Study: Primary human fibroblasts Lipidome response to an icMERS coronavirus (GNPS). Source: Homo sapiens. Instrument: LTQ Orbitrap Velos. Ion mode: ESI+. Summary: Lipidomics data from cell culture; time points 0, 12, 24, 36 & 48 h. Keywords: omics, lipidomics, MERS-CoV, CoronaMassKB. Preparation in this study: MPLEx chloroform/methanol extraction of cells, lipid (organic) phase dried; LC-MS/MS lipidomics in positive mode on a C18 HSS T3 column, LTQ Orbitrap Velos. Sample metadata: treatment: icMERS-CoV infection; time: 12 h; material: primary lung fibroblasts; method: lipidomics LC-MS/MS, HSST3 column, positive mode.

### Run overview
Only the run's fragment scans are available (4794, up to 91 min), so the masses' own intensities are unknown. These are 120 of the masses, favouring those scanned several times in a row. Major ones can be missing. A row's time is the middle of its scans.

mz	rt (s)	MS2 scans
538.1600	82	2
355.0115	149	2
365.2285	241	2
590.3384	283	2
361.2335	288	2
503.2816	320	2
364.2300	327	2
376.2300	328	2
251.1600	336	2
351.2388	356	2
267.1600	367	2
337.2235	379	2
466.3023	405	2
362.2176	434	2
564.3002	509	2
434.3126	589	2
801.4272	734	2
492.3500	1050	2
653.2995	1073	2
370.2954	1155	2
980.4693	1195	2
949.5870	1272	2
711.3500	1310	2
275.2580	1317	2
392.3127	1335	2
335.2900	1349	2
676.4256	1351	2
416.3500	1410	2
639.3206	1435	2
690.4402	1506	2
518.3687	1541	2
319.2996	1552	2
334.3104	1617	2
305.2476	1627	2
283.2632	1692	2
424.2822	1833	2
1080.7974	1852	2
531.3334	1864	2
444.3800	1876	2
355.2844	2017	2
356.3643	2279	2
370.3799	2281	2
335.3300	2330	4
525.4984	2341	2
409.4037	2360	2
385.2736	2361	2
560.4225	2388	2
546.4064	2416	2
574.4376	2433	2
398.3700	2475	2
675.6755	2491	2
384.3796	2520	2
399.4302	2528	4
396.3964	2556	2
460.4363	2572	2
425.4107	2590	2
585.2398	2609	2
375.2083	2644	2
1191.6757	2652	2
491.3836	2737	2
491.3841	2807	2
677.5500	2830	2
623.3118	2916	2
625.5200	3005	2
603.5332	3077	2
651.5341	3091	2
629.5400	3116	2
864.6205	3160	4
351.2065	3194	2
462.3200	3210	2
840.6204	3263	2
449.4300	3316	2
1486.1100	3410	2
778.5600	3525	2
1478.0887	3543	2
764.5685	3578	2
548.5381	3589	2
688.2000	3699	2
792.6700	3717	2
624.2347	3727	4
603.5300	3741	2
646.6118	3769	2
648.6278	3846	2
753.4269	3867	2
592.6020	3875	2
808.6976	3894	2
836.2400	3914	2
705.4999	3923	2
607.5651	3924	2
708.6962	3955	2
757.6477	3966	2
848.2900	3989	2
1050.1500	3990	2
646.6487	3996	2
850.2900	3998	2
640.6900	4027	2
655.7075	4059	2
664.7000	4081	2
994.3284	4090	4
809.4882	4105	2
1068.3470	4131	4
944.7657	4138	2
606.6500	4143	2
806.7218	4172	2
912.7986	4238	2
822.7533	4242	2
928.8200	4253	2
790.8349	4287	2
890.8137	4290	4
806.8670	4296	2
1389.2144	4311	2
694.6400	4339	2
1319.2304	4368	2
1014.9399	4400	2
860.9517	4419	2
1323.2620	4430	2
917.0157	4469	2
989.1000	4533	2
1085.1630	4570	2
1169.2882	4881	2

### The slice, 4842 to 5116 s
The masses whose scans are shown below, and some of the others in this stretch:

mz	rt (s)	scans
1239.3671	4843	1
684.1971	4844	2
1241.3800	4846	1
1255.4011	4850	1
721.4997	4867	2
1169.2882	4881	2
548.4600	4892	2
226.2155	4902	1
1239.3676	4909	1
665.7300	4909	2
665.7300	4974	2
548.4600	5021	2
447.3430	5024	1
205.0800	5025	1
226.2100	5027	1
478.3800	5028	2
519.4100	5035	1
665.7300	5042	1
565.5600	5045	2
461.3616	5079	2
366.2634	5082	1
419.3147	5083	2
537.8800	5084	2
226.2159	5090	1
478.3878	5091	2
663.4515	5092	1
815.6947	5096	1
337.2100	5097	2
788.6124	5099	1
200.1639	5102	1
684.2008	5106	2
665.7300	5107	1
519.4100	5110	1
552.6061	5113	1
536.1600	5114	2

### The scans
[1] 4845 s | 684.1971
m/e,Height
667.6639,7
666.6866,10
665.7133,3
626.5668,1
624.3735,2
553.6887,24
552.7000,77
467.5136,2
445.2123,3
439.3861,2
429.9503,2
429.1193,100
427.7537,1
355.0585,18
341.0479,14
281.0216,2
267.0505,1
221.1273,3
Likely siloxane background ion. This scan alone may not settle the call.

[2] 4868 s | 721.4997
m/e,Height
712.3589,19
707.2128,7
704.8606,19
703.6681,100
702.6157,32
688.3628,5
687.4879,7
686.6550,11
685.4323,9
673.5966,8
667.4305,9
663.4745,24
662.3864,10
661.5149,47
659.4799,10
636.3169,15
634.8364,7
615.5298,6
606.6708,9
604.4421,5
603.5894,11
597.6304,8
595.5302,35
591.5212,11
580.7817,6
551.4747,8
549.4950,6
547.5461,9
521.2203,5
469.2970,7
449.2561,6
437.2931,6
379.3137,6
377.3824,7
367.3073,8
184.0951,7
Ion formula probably C38H74O10P+.

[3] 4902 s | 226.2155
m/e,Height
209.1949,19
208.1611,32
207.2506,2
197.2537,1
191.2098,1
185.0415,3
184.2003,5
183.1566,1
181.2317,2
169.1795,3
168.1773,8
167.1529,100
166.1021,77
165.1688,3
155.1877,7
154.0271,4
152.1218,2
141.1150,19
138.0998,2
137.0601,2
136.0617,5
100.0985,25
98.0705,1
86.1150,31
Ion formula probably C14H28NO+. This scan alone may not settle the call. Some main peaks are unassigned, so the spectrum may be mixed.

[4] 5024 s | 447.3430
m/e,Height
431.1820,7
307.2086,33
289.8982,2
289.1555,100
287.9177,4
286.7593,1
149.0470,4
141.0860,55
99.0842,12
Ion formula probably C28H47O4+. This scan alone may not settle the call. Some main peaks are unassigned, so the spectrum may be mixed.

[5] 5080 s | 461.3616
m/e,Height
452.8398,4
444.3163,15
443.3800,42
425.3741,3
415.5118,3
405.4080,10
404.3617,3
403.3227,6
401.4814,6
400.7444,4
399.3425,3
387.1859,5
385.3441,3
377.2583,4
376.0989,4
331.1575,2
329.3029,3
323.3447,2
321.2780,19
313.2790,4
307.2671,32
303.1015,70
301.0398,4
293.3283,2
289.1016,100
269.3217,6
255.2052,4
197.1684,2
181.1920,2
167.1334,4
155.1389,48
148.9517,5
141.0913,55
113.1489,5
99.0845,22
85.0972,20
Ion formula probably C29H49O4+. This scan alone may not settle the call. Some main peaks are unassigned, so the spectrum may be mixed.

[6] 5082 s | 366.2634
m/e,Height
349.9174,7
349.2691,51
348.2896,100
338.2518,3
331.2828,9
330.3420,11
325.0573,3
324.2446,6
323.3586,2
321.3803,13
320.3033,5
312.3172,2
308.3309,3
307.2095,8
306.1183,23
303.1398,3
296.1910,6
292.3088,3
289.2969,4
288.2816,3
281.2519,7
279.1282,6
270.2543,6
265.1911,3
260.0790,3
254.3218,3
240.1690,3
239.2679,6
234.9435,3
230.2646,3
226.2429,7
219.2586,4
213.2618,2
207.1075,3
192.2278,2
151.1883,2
Ion formula probably C21H36NO4+. This scan alone may not settle the call. Some main peaks are unassigned, so the spectrum may be mixed.

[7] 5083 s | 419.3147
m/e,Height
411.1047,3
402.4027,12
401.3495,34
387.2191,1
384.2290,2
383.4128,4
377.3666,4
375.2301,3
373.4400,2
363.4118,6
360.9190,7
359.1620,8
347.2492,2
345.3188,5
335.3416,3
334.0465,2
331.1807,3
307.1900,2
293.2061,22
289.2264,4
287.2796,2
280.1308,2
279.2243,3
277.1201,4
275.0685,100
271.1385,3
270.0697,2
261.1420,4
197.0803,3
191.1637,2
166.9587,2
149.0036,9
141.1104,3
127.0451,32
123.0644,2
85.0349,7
Ion formula probably C26H43O4+. This scan alone may not settle the call. Some main peaks are unassigned, so the spectrum may be mixed.

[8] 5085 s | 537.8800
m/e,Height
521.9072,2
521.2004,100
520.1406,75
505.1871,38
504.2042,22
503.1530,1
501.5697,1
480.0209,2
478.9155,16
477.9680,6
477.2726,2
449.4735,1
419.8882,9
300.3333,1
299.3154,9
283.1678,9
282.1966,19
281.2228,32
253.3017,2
Likely inorganic or metal-containing ion. This scan alone may not settle the call.

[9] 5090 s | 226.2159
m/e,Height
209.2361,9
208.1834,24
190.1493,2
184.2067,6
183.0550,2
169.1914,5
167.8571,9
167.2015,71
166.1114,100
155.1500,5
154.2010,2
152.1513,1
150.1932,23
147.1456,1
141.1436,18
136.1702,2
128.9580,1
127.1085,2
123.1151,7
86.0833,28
Ion formula probably C14H28NO+. This scan alone may not settle the call. Some main peaks are unassigned, so the spectrum may be mixed.

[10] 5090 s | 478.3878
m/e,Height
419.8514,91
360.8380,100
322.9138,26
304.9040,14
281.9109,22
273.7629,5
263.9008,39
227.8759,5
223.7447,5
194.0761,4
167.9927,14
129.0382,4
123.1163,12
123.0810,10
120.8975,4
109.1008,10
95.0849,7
Low-mass fragments fit 123.1163 C9H15+, 123.0810 C8H11O+, 109.1008 C8H13+, 95.0849 C7H11+.

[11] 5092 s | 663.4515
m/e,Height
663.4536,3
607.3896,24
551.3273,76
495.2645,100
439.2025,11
Likely Tris(2,4-di-tert-butylphenyl)phosphate, CC(C)(C)c1ccc(OP(=O)(Oc2ccc(C(C)(C)C)cc2C(C)(C)C)Oc2ccc(C(C)(C)C)cc2C(C)(C)C)c(C(C)(C)C)c1 or a close isomer (C42H63O4P, [M+H]+). Class: Organic phosphoric acids and derivatives.
Possible structures for C42H63O4P [M+H]+ (probability):
Tris(2,4-di-tert-butylphenyl)phosphate, CC(C)(C)c1ccc(OP(=O)(Oc2ccc(C(C)(C)C)cc2C(C)(C)C)Oc2ccc(C(C)(C)C)cc2C(C)(C)C)c(C(C)(C)C)c1: 49%
tris(3,5-ditert-butylphenyl) phosphate, CC(C)(C)c1cc(OP(=O)(Oc2cc(C(C)(C)C)cc(C(C)(C)C)c2)Oc2cc(C(C)(C)C)cc(C(C)(C)C)c2)cc(C(C)(C)C)c1: 4%
something else: 47%
Fragment ions:
m/z 663.4536 C42H64O4P+ precursor
m/z 607.3896 C38H56O4P+
m/z 551.3273 C34H48O4P+
m/z 495.2645 C30H40O4P+
m/z 439.2025 C26H32O4P+

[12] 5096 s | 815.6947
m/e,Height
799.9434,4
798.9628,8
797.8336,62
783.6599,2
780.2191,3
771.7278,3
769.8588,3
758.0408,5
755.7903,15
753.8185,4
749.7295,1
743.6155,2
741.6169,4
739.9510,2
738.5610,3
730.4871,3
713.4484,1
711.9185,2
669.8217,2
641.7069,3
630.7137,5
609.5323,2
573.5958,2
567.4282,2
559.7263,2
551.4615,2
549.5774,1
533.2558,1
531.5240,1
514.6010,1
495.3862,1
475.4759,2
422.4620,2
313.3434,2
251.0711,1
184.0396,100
Ion formula probably C47H96N2O6P+. This scan alone may not settle the call.

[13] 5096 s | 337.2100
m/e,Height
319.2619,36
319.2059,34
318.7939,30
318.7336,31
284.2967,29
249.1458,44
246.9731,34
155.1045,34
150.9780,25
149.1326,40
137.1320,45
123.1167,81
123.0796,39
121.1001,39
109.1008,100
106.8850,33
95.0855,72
Low-mass fragments fit 149.1326 C11H17+, 137.1320 C10H17+, 123.1167 C9H15+, 109.1008 C8H13+, 95.0855 C7H11+.

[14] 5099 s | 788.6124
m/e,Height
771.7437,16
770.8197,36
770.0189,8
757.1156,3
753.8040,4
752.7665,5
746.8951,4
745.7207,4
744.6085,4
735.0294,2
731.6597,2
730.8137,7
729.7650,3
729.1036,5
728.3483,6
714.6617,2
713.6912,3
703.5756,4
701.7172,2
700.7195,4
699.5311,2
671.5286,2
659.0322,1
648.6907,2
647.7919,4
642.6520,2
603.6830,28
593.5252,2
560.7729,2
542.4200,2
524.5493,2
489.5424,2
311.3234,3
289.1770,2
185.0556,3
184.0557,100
Ion formula probably C44H87NO8P+. This scan alone may not settle the call.

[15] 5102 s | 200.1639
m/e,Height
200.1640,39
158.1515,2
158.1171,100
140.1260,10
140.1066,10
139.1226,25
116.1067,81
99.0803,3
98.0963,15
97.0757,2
Ion C11H22NO2+, likely [M+H]+ of C11H21NO2; structure open.
Fragment ions:
m/z 200.1640 C11H22NO2+ precursor
m/z 158.1171 C8H16NO2+
m/z 140.1066 C8H14NO+
m/z 116.1067 C6H14NO+
m/z 98.0963 C6H12N+

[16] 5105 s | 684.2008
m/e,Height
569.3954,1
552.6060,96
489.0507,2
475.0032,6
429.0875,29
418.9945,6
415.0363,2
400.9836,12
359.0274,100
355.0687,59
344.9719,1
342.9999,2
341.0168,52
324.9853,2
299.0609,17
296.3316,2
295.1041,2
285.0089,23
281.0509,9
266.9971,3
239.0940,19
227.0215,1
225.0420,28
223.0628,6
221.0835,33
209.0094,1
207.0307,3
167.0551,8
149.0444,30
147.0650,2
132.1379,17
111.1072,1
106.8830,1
Likely siloxane background ion.

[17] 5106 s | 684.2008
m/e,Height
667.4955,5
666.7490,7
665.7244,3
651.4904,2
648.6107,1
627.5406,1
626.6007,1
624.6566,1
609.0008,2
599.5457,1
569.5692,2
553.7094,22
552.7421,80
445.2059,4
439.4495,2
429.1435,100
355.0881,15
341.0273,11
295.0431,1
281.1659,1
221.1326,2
Likely siloxane background ion. This scan alone may not settle the call.

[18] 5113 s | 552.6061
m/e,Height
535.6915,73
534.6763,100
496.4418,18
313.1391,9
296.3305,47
Ion formula probably C37H78NO+.

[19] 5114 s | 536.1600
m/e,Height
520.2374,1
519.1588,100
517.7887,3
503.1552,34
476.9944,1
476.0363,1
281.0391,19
Likely siloxane background ion. This scan alone may not settle the call.

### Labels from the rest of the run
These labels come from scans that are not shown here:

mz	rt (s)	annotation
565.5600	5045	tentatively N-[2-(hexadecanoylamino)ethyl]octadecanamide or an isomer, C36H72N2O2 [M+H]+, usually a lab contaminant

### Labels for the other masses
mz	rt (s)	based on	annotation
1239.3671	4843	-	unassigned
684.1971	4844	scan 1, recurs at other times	probably a siloxane background ion (perhaps background, or a peak's tail)
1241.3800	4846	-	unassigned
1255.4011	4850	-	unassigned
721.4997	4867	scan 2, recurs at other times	tentatively C38H74O10P+ (perhaps background, or a peak's tail)
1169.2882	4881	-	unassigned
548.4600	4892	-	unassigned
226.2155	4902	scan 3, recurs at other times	tentatively C14H28NO+ (the spectrum may be mixed) (perhaps background, or a peak's tail)
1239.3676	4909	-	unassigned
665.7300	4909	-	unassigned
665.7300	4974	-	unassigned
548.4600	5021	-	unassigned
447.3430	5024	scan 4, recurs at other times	tentatively C28H47O4+ (the spectrum may be mixed) (perhaps background, or a peak's tail)
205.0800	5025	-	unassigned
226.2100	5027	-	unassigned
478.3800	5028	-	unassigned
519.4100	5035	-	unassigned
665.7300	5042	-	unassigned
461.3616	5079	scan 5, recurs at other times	tentatively C29H49O4+ (the spectrum may be mixed) (perhaps background, or a peak's tail)
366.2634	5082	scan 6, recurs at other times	tentatively C21H36NO4+ (the spectrum may be mixed) (perhaps background, or a peak's tail)
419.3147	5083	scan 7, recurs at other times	tentatively C26H43O4+ (the spectrum may be mixed) (perhaps background, or a peak's tail)
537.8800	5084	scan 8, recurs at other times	probably an inorganic or metal-containing ion (perhaps background, or a peak's tail)
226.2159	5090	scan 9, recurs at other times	tentatively C14H28NO+ (the spectrum may be mixed) (perhaps background, or a peak's tail)
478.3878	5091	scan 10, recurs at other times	unassigned (perhaps background, or a peak's tail)
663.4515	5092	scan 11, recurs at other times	likely Tris(2,4-di-tert-butylphenyl)phosphate or an isomer, C42H63O4P [M+H]+, usually a lab contaminant (perhaps background, or a peak's tail)
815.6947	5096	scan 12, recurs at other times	tentatively C47H96N2O6P+ (perhaps background, or a peak's tail)
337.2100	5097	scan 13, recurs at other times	unassigned (perhaps background, or a peak's tail)
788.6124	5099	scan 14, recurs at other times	tentatively C44H87NO8P+ (perhaps background, or a peak's tail)
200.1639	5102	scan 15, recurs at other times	probably C11H21NO2 [M+H]+ (perhaps background, or a peak's tail)
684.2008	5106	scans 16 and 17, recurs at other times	probably a siloxane background ion (perhaps background, or a peak's tail)
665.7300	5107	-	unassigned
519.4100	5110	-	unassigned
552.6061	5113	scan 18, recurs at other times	tentatively C37H78NO+ (perhaps background, or a peak's tail)
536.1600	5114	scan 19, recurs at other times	probably a siloxane background ion (perhaps background, or a peak's tail)